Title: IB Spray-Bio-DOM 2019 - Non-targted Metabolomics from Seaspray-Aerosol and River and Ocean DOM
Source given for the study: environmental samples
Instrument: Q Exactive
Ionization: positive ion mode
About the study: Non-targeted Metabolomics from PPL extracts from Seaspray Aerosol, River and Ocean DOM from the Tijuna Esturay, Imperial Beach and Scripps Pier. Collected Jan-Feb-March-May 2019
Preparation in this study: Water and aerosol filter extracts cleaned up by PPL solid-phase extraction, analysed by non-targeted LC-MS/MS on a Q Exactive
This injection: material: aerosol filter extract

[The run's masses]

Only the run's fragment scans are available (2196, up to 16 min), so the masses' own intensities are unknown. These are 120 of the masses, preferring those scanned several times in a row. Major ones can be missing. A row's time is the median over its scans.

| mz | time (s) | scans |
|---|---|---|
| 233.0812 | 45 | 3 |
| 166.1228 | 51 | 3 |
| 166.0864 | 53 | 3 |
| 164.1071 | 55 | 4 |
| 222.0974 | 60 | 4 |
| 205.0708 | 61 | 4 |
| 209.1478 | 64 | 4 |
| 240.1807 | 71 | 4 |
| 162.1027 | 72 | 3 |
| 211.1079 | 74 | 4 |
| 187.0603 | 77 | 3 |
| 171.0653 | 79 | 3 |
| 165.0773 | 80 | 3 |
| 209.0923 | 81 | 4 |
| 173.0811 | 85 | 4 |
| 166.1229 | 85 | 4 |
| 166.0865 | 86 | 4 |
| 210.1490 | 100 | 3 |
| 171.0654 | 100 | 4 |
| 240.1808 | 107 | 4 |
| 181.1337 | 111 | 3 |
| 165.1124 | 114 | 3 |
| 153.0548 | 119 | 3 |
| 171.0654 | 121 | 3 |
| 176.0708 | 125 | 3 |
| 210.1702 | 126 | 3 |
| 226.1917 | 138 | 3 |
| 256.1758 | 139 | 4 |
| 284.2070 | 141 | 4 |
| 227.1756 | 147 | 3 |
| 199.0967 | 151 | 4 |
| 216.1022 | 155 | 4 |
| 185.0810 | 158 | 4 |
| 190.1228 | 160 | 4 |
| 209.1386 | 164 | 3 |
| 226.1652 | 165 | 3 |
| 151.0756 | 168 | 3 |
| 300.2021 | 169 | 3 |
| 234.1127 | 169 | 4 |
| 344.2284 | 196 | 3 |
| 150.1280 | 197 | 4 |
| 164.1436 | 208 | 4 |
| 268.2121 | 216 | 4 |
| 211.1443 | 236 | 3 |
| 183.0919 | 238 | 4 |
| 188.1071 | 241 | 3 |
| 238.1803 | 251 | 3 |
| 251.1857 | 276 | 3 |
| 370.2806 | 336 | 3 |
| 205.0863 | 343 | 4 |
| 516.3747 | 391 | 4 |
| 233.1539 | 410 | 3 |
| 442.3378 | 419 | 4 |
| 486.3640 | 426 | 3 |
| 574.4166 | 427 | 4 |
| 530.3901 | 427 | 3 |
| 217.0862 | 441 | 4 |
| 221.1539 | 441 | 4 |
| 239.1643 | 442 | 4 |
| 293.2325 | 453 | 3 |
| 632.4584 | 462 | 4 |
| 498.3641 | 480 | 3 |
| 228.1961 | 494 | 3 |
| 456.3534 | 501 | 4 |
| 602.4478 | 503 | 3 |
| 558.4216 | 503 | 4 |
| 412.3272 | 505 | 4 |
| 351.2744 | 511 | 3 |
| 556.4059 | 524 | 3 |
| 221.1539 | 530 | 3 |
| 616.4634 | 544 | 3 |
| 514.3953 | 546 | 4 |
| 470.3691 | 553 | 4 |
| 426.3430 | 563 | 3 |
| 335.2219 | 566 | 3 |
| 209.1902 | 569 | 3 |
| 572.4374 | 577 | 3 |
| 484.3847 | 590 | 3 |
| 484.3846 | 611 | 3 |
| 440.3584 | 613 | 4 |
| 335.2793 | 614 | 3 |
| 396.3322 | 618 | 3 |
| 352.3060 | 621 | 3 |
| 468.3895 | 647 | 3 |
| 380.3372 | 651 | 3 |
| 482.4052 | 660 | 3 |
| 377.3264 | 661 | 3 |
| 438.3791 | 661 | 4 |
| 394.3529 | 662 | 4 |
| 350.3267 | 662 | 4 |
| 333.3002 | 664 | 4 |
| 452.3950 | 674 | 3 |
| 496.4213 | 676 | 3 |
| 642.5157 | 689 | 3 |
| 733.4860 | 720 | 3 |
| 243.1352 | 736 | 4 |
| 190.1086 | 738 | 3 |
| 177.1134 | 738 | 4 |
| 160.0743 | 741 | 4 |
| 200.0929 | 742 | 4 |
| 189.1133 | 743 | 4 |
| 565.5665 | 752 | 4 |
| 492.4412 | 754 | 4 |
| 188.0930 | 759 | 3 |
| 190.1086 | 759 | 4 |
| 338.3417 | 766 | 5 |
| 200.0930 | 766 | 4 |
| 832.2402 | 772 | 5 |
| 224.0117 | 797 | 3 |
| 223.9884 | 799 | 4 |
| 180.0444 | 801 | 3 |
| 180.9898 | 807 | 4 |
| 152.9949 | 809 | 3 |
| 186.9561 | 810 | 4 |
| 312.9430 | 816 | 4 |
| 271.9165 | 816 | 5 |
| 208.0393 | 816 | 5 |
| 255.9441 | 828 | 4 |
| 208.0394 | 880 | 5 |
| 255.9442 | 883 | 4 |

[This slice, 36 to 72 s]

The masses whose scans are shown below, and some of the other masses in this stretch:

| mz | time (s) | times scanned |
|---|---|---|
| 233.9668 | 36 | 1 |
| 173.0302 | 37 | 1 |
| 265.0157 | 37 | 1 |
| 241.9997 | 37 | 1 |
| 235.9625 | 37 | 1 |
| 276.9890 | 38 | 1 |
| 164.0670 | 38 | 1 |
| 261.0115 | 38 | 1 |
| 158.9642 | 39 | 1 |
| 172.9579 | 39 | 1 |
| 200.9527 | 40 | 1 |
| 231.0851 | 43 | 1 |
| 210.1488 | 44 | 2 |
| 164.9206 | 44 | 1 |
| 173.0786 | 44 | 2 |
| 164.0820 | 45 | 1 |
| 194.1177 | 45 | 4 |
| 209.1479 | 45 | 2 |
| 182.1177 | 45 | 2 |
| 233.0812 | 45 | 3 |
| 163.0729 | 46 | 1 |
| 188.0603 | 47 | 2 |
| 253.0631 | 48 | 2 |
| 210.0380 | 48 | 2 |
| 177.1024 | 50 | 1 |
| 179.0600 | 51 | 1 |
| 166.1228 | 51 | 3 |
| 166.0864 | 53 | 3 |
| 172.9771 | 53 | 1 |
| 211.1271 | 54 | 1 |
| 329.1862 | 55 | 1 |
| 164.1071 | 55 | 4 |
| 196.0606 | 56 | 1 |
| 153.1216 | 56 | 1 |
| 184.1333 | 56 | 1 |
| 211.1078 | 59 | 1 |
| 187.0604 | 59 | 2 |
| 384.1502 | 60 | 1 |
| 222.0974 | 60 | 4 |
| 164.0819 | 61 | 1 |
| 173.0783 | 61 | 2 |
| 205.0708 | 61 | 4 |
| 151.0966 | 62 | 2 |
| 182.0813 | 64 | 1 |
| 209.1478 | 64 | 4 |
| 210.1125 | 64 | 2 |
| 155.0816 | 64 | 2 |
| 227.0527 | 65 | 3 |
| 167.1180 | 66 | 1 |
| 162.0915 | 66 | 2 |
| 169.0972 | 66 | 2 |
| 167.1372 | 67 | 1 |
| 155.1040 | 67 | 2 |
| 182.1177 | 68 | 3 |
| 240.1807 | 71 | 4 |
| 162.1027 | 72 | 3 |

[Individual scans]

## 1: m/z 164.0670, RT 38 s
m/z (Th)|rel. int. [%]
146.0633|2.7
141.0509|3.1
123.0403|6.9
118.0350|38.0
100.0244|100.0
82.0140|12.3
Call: Likely magnesium adduct ion: MgC6H10N3O+.

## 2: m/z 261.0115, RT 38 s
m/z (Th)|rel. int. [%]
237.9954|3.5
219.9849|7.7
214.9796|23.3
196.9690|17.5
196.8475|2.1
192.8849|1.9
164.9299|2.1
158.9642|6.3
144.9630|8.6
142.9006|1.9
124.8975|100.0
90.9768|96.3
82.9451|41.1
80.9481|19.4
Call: Likely inorganic or metal-containing ion.

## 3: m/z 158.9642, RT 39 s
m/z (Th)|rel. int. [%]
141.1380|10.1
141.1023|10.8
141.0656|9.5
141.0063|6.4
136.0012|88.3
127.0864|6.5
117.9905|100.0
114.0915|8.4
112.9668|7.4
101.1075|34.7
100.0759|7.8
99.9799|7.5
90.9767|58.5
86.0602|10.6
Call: Likely salt cluster ion. A better scan would help confirm this.

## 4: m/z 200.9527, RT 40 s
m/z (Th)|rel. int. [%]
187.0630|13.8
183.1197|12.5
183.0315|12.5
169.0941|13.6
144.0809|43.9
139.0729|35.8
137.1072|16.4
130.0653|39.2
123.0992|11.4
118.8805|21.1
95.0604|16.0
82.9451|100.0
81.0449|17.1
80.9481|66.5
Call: Likely inorganic or metal-containing ion. A better scan would help confirm this.

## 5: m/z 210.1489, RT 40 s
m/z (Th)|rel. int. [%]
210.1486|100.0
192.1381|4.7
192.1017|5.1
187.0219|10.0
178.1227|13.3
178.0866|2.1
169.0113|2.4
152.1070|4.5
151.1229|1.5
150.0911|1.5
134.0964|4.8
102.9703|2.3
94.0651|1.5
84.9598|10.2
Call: Tentative composition C12H20NO2+. This ion alone may not settle the call.

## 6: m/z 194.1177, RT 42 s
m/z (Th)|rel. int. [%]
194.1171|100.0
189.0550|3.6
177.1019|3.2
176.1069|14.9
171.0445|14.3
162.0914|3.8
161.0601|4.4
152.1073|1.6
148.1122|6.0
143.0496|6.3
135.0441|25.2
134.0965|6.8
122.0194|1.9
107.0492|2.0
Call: Ion C11H16NO2+, likely [M+H]+ of C11H15NO2; structure open.
Annotated peaks: m/z 194.1171 C11H16NO2+ precursor; m/z 176.1069 C11H14NO+; m/z 162.0914 C10H12NO+; m/z 152.1073 C9H14NO+; m/z 148.1122 C10H14N+; m/z 135.0441 C8H7O2+; m/z 134.0965 C9H12N+; m/z 107.0492 C7H7O+

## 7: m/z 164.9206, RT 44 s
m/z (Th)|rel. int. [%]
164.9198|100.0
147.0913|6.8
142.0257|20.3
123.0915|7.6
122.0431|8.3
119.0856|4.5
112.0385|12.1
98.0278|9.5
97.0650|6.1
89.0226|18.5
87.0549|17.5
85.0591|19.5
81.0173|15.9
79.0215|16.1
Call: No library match. No formula scored well.

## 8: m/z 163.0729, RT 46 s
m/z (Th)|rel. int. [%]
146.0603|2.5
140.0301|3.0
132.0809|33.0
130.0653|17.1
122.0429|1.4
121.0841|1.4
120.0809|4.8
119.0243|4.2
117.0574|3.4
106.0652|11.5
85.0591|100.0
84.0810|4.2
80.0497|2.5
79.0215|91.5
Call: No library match. No formula scored well. By mass alone: 106.0652 C7H8N+.

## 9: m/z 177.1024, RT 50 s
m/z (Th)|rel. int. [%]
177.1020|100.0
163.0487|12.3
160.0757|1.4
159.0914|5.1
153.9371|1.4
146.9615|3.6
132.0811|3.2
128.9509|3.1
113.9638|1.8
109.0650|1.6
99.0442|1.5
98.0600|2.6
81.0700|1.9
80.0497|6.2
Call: Composition C10H13N2O+; not identified further.
Annotated peaks: m/z 177.1020 C10H13N2O+ precursor; m/z 160.0757 C10H10NO+; m/z 159.0914 C10H11N2+; m/z 132.0811 C9H10N+; m/z 109.0650 C7H9O+; m/z 98.0600 C5H8NO+; m/z 81.0700 C6H9+; m/z 80.0497 C5H6N+

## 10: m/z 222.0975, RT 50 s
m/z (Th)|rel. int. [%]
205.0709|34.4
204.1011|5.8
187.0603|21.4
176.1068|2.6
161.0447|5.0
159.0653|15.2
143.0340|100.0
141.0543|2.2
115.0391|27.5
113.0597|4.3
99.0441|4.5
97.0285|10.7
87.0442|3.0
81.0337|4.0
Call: Ion C8H16NO6+, likely [M+NH4]+ of C8H12O6; structure open.
Annotated peaks: m/z 205.0709 C8H13O6+; m/z 187.0603 C8H11O5+; m/z 161.0447 C6H9O5+; m/z 159.0653 C7H11O4+; m/z 143.0340 C6H7O4+; m/z 115.0391 C5H7O3+; m/z 113.0597 C6H9O2+; m/z 99.0441 C5H7O2+; m/z 97.0285 C5H5O2+; m/z 81.0337 C5H5O+

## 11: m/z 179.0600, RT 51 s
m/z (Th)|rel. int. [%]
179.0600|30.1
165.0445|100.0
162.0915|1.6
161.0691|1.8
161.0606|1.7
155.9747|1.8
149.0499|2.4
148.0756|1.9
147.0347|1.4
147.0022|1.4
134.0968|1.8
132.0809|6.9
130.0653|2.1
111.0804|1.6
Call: Likely calcium adduct ion: CaC6H11N4+.

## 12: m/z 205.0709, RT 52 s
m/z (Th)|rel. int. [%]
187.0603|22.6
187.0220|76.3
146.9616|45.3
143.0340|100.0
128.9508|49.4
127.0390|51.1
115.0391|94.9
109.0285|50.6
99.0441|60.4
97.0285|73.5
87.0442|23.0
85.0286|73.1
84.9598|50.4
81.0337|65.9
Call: Appears at about the same time as scan 10, and together they fit one molecule, C8H12O6, as [M+NH4]+ there and [M+H]+ here. So this ion is probably C8H13O6+.
Annotated peaks: m/z 187.0603 C8H11O5+; m/z 143.0340 C6H7O4+; m/z 127.0390 C6H7O3+; m/z 115.0391 C5H7O3+; m/z 109.0285 C6H5O2+; m/z 99.0441 C5H7O2+; m/z 97.0285 C5H5O2+; m/z 87.0442 C4H7O2+; m/z 85.0286 C4H5O2+; m/z 81.0337 C5H5O+

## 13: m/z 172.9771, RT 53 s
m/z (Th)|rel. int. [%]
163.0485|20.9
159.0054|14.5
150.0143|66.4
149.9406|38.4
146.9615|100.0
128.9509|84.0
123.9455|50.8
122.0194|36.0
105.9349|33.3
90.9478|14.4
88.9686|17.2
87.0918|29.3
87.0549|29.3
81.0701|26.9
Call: Likely inorganic or metal-containing ion.

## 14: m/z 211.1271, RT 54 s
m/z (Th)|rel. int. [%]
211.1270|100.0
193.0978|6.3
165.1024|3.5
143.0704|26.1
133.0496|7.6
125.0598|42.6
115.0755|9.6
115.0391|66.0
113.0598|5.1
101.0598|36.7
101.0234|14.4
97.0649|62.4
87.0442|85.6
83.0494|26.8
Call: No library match. No formula scored well.

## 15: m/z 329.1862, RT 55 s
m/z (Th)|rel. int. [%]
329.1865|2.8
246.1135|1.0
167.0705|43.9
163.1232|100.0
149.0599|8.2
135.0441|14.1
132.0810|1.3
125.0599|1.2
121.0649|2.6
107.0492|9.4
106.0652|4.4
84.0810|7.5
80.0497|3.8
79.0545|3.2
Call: Ion C19H25N2O3+, likely [M+H]+ of C19H24N2O3; structure open.
Annotated peaks: m/z 329.1865 C19H25N2O3+ precursor; m/z 167.0705 C9H11O3+; m/z 163.1232 C10H15N2+; m/z 149.0599 C9H9O2+; m/z 135.0441 C8H7O2+; m/z 107.0492 C7H7O+; m/z 106.0652 C7H8N+; m/z 84.0810 C5H10N+

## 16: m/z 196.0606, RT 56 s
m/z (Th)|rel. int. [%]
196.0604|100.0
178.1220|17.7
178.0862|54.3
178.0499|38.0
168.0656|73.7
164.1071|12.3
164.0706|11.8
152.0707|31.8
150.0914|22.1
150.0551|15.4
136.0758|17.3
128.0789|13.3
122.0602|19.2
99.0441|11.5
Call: Composition C9H10NO4+; not identified further.
Annotated peaks: m/z 196.0604 C9H10NO4+ precursor; m/z 178.0499 C9H8NO3+; m/z 168.0656 C8H10NO3+; m/z 152.0707 C8H10NO2+; m/z 150.0551 C8H8NO2+; m/z 122.0602 C7H8NO+; m/z 99.0441 C5H7O2+

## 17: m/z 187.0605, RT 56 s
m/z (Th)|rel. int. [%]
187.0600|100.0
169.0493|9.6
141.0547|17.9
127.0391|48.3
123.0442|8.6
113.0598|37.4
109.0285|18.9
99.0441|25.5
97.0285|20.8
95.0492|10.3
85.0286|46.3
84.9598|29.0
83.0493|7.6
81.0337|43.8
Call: Composition C8H11O5+; not identified further.
Annotated peaks: m/z 187.0600 C8H11O5+ precursor; m/z 169.0493 C8H9O4+; m/z 141.0547 C7H9O3+; m/z 127.0391 C6H7O3+; m/z 123.0442 C7H7O2+; m/z 113.0598 C6H9O2+; m/z 109.0285 C6H5O2+; m/z 99.0441 C5H7O2+; m/z 97.0285 C5H5O2+; m/z 95.0492 C6H7O+; m/z 85.0286 C4H5O2+; m/z 83.0493 C5H7O+; m/z 81.0337 C5H5O+

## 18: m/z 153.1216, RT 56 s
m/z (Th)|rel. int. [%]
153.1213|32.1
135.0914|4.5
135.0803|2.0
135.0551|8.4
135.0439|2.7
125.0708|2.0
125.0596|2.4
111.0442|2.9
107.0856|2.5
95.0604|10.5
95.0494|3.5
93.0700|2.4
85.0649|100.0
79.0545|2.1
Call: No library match. No formula scored well.

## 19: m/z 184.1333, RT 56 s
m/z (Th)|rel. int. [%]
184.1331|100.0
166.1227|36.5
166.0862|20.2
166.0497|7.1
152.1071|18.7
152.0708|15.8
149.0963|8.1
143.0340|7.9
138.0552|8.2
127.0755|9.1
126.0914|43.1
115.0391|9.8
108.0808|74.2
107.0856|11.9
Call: Composition C10H18NO2+; not identified further.
Annotated peaks: m/z 184.1331 C10H18NO2+ precursor; m/z 166.1227 C10H16NO+; m/z 152.1071 C9H14NO+; m/z 149.0963 C10H13O+; m/z 127.0755 C7H11O2+; m/z 126.0914 C7H12NO+; m/z 108.0808 C7H10N+; m/z 107.0856 C8H11+

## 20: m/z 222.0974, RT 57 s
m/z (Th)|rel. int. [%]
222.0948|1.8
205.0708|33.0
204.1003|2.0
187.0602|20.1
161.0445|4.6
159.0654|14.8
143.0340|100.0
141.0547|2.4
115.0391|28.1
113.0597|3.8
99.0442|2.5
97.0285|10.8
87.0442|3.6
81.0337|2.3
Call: Ion C8H16NO6+, likely [M+NH4]+ of C8H12O6; structure open.
Annotated peaks: m/z 222.0948 C8H16NO6+ precursor; m/z 205.0708 C8H13O6+; m/z 187.0602 C8H11O5+; m/z 161.0445 C6H9O5+; m/z 159.0654 C7H11O4+; m/z 143.0340 C6H7O4+; m/z 115.0391 C5H7O3+; m/z 97.0285 C5H5O2+

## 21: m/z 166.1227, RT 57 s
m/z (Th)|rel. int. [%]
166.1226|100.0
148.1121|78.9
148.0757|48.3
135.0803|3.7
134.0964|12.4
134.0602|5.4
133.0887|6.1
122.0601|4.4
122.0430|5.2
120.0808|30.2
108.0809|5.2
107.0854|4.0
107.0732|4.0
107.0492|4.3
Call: Composition C10H16NO+; not identified further.
Annotated peaks: m/z 166.1226 C10H16NO+ precursor; m/z 148.1121 C10H14N+; m/z 135.0803 C9H11O+; m/z 134.0964 C9H12N+; m/z 122.0601 C7H8NO+; m/z 120.0808 C8H10N+; m/z 108.0809 C7H10N+; m/z 107.0854 C8H11+; m/z 107.0492 C7H7O+

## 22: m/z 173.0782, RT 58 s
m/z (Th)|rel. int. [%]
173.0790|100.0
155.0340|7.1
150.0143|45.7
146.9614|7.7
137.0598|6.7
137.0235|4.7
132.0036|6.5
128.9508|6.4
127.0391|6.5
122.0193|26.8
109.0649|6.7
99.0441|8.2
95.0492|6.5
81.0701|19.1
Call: Tentative composition C6H14NaO4+.

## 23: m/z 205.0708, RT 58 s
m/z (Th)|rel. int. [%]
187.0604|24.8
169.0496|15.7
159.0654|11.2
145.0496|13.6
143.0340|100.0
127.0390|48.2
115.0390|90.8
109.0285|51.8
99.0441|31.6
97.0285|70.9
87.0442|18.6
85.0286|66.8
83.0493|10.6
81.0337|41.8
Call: Comes out with scan 10, and together they fit one molecule, C8H12O6, as [M+NH4]+ there and [M+H]+ here. The ion is then C8H13O6+.
Annotated peaks: m/z 187.0604 C8H11O5+; m/z 169.0496 C8H9O4+; m/z 159.0654 C7H11O4+; m/z 145.0496 C6H9O4+; m/z 143.0340 C6H7O4+; m/z 127.0390 C6H7O3+; m/z 115.0390 C5H7O3+; m/z 109.0285 C6H5O2+; m/z 99.0441 C5H7O2+; m/z 97.0285 C5H5O2+; m/z 87.0442 C4H7O2+; m/z 85.0286 C4H5O2+; m/z 83.0493 C5H7O+; m/z 81.0337 C5H5O+

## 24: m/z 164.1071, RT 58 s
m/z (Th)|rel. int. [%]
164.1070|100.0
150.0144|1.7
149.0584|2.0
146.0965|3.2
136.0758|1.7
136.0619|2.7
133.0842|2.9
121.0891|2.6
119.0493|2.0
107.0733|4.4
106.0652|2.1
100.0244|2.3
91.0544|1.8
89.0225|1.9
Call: Ion C10H14NO+, likely [M+H]+ of C10H13NO; structure open.
Annotated peaks: m/z 164.1070 C10H14NO+ precursor; m/z 146.0965 C10H12N+; m/z 136.0758 C8H10NO+; m/z 121.0891 C8H11N+•; m/z 119.0493 C8H7O+; m/z 107.0733 C7H9N+•; m/z 106.0652 C7H8N+; m/z 91.0544 C7H7+
Structure candidates for C10H13NO [M+H]+, most likely first: 5-acetyl-6-methyl-2,3-dihydro-1H-pyrrolizine, CC(=O)c1c(C)cc2n1CCC2 (0.09); C=C(O)CNc1cccc(C)c1 (in silico) (0.04); other (0.87)

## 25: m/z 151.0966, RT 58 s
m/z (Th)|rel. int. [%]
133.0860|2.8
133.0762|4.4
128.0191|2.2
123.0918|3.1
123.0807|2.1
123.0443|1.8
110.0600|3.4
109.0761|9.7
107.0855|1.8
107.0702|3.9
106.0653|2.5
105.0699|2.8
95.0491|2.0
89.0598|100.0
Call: [M+H]+ of C6H14O4, probably Triethylene glycol, OCCOCCOCCO.
Annotated peaks: m/z 89.0598 C4H9O2+
Structure candidates for C6H14O4 [M+H]+, most likely first: Triethylene glycol, OCCOCCOCCO (0.79); other (0.21)

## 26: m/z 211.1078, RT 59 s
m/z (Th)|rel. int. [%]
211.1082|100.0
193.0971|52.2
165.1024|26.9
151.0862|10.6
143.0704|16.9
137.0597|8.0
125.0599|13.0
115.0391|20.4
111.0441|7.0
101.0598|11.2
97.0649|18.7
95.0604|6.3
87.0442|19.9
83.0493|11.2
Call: Ion C10H15N2O3+, likely [M+H]+ of C10H14N2O3; structure open.
Annotated peaks: m/z 211.1082 C10H15N2O3+ precursor; m/z 193.0971 C10H13N2O2+; m/z 165.1024 C9H13N2O+; m/z 151.0862 C8H11N2O+; m/z 143.0704 C7H11O3+; m/z 137.0597 C8H9O2+; m/z 125.0599 C7H9O2+; m/z 115.0391 C5H7O3+; m/z 111.0441 C6H7O2+; m/z 101.0598 C5H9O2+; m/z 97.0649 C6H9O+; m/z 95.0604 C5H7N2+; m/z 87.0442 C4H7O2+; m/z 83.0493 C5H7O+

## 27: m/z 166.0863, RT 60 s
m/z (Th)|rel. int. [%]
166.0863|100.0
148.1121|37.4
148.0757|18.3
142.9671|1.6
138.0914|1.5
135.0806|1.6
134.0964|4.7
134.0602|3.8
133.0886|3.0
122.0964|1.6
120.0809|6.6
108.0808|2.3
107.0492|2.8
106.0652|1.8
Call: Tentative composition C9H12NO2+.

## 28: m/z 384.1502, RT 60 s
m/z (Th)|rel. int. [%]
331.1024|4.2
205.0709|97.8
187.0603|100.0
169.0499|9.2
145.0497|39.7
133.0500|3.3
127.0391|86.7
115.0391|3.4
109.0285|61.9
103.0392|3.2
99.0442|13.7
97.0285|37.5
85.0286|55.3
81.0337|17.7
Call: Ion C14H26NO11+, likely [M+NH4]+ of C14H22O11; structure open.
Annotated peaks: m/z 331.1024 C14H19O9+; m/z 205.0709 C8H13O6+; m/z 187.0603 C8H11O5+; m/z 169.0499 C8H9O4+; m/z 145.0497 C6H9O4+; m/z 127.0391 C6H7O3+; m/z 109.0285 C6H5O2+; m/z 99.0442 C5H7O2+; m/z 97.0285 C5H5O2+; m/z 85.0286 C4H5O2+; m/z 81.0337 C5H5O+

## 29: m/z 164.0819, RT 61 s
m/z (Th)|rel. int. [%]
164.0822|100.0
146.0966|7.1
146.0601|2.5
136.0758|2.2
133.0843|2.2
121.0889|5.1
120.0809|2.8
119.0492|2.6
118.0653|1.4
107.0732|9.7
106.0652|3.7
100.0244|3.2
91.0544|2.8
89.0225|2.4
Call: Tentative composition C8H10N3O+. This ion alone may not settle the call.

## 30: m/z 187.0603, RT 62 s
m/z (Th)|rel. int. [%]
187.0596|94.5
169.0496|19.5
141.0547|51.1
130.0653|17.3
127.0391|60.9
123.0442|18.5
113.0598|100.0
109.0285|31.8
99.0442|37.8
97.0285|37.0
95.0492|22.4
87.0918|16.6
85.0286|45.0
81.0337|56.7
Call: Composition C8H11O5+; not identified further.
Annotated peaks: m/z 187.0596 C8H11O5+ precursor; m/z 169.0496 C8H9O4+; m/z 141.0547 C7H9O3+; m/z 127.0391 C6H7O3+; m/z 123.0442 C7H7O2+; m/z 113.0598 C6H9O2+; m/z 109.0285 C6H5O2+; m/z 99.0442 C5H7O2+; m/z 97.0285 C5H5O2+; m/z 95.0492 C6H7O+; m/z 85.0286 C4H5O2+; m/z 81.0337 C5H5O+

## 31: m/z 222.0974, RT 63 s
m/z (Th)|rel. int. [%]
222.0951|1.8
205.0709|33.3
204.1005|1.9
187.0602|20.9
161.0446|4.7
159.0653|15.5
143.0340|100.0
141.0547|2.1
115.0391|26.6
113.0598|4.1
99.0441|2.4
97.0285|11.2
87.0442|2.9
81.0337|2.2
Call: Ion C8H16NO6+, likely [M+NH4]+ of C8H12O6; structure open.
Annotated peaks: m/z 222.0951 C8H16NO6+ precursor; m/z 205.0709 C8H13O6+; m/z 187.0602 C8H11O5+; m/z 161.0446 C6H9O5+; m/z 159.0653 C7H11O4+; m/z 143.0340 C6H7O4+; m/z 115.0391 C5H7O3+; m/z 113.0598 C6H9O2+; m/z 97.0285 C5H5O2+

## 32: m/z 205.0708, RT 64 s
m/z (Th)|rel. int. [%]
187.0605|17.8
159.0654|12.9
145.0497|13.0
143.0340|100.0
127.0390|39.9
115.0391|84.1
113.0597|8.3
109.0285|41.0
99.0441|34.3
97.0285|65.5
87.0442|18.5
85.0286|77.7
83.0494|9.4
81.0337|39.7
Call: This mass peaks at the same time as that of scan 10, and together they fit one molecule, C8H12O6, as [M+NH4]+ there and [M+H]+ here. That would make the ion C8H13O6+.
Annotated peaks: m/z 187.0605 C8H11O5+; m/z 159.0654 C7H11O4+; m/z 145.0497 C6H9O4+; m/z 143.0340 C6H7O4+; m/z 127.0390 C6H7O3+; m/z 115.0391 C5H7O3+; m/z 113.0597 C6H9O2+; m/z 109.0285 C6H5O2+; m/z 99.0441 C5H7O2+; m/z 97.0285 C5H5O2+; m/z 87.0442 C4H7O2+; m/z 85.0286 C4H5O2+; m/z 83.0494 C5H7O+; m/z 81.0337 C5H5O+

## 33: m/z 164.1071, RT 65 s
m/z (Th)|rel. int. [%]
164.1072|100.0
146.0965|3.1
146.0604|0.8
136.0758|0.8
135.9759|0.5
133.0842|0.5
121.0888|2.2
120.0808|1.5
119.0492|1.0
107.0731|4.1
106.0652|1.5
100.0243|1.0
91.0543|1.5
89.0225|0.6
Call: Composition C10H14NO+; not identified further.
Annotated peaks: m/z 164.1072 C10H14NO+ precursor; m/z 146.0965 C10H12N+; m/z 136.0758 C8H10NO+; m/z 121.0888 C8H11N+•; m/z 120.0808 C8H10N+; m/z 119.0492 C8H7O+; m/z 107.0731 C7H9N+•; m/z 106.0652 C7H8N+; m/z 91.0543 C7H7+

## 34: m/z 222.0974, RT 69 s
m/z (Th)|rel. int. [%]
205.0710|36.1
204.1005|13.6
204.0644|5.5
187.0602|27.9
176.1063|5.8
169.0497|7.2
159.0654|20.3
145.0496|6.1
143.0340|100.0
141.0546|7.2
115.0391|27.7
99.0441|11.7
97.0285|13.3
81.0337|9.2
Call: Ion C8H16NO6+, likely [M+NH4]+ of C8H12O6; structure open.
Annotated peaks: m/z 205.0710 C8H13O6+; m/z 187.0602 C8H11O5+; m/z 169.0497 C8H9O4+; m/z 159.0654 C7H11O4+; m/z 145.0496 C6H9O4+; m/z 143.0340 C6H7O4+; m/z 141.0546 C7H9O3+; m/z 115.0391 C5H7O3+; m/z 99.0441 C5H7O2+; m/z 97.0285 C5H5O2+; m/z 81.0337 C5H5O+

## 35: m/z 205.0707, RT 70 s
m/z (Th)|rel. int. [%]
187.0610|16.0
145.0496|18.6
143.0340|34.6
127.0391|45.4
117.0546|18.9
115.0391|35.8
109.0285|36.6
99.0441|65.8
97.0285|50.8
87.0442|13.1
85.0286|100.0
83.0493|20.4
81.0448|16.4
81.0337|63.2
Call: This mass peaks at the same time as that of scan 10, and together they fit one molecule, C8H12O6, as [M+NH4]+ there and [M+H]+ here. So this ion is probably C8H13O6+.
Annotated peaks: m/z 187.0610 C8H11O5+; m/z 145.0496 C6H9O4+; m/z 143.0340 C6H7O4+; m/z 127.0391 C6H7O3+; m/z 117.0546 C5H9O3+; m/z 115.0391 C5H7O3+; m/z 109.0285 C6H5O2+; m/z 99.0441 C5H7O2+; m/z 97.0285 C5H5O2+; m/z 87.0442 C4H7O2+; m/z 85.0286 C4H5O2+; m/z 83.0493 C5H7O+; m/z 81.0337 C5H5O+

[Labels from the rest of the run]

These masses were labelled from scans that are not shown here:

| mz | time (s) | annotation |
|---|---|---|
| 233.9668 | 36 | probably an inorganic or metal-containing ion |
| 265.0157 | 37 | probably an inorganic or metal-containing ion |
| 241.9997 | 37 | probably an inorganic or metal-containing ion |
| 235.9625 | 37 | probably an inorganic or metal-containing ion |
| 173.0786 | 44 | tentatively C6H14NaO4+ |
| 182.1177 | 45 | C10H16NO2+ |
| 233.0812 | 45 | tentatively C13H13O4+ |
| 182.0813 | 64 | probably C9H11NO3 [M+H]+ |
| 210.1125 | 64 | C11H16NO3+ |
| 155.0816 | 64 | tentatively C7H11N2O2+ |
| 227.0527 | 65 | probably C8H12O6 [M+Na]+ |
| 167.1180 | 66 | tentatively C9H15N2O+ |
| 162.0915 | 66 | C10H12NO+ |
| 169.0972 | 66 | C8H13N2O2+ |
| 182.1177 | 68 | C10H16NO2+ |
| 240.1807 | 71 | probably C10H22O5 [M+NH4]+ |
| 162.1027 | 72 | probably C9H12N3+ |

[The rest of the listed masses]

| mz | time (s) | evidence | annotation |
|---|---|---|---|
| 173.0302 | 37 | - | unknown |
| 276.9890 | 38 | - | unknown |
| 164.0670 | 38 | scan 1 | probably a magnesium adduct ion |
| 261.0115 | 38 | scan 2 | probably an inorganic or metal-containing ion |
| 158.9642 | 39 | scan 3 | probably a salt cluster ion |
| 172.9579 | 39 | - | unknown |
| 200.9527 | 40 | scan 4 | probably an inorganic or metal-containing ion |
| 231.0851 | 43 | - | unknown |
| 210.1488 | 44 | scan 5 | tentatively C12H20NO2+ |
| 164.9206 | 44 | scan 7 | unknown |
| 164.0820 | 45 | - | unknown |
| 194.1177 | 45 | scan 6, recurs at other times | probably C11H15NO2 [M+H]+ (perhaps background, or a peak's tail) |
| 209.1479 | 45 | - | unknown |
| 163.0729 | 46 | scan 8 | unknown |
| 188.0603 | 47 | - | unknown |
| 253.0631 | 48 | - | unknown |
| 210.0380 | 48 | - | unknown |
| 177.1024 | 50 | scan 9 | C10H13N2O+ |
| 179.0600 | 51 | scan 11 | probably a calcium adduct ion |
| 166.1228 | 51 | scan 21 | C10H16NO+ |
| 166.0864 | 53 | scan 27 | tentatively C9H12NO2+ |
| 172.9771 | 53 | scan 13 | probably an inorganic or metal-containing ion |
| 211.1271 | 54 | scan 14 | unknown |
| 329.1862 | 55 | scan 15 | probably C19H24N2O3 [M+H]+ |
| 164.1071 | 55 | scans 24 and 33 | probably C10H13NO [M+H]+ |
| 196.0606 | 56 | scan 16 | C9H10NO4+ |
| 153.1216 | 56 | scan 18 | unknown |
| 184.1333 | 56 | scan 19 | C10H18NO2+ |
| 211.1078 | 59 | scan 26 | probably C10H14N2O3 [M+H]+ |
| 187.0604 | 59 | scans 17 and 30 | C8H11O5+ |
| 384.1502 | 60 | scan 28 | probably C14H22O11 [M+NH4]+ |
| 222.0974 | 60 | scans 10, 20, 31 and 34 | probably C8H12O6 [M+NH4]+ |
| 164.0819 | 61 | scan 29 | tentatively C8H10N3O+ |
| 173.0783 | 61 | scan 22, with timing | probably [M+Na]+ of the molecule that gives 151.0966 (likely Triethylene glycol), usually a lab contaminant |
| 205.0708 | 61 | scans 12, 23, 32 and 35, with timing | probably [M+H]+ of the molecule that gives 222.0974 (C8H12O6) |
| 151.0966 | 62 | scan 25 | likely Triethylene glycol, C6H14O4 [M+H]+, usually a lab contaminant |
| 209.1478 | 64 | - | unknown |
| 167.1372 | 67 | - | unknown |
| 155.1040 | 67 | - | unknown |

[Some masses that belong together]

- At 60 s, 2 masses probably come from one molecule, C8H12O6: 222.0974 [M+NH4]+ and 205.0708 [M+H]+.
- At 62 s, 2 masses probably come from one molecule, likely Triethylene glycol (C6H14O4), usually a lab contaminant: 151.0966 [M+H]+ and 173.0783 [M+Na]+.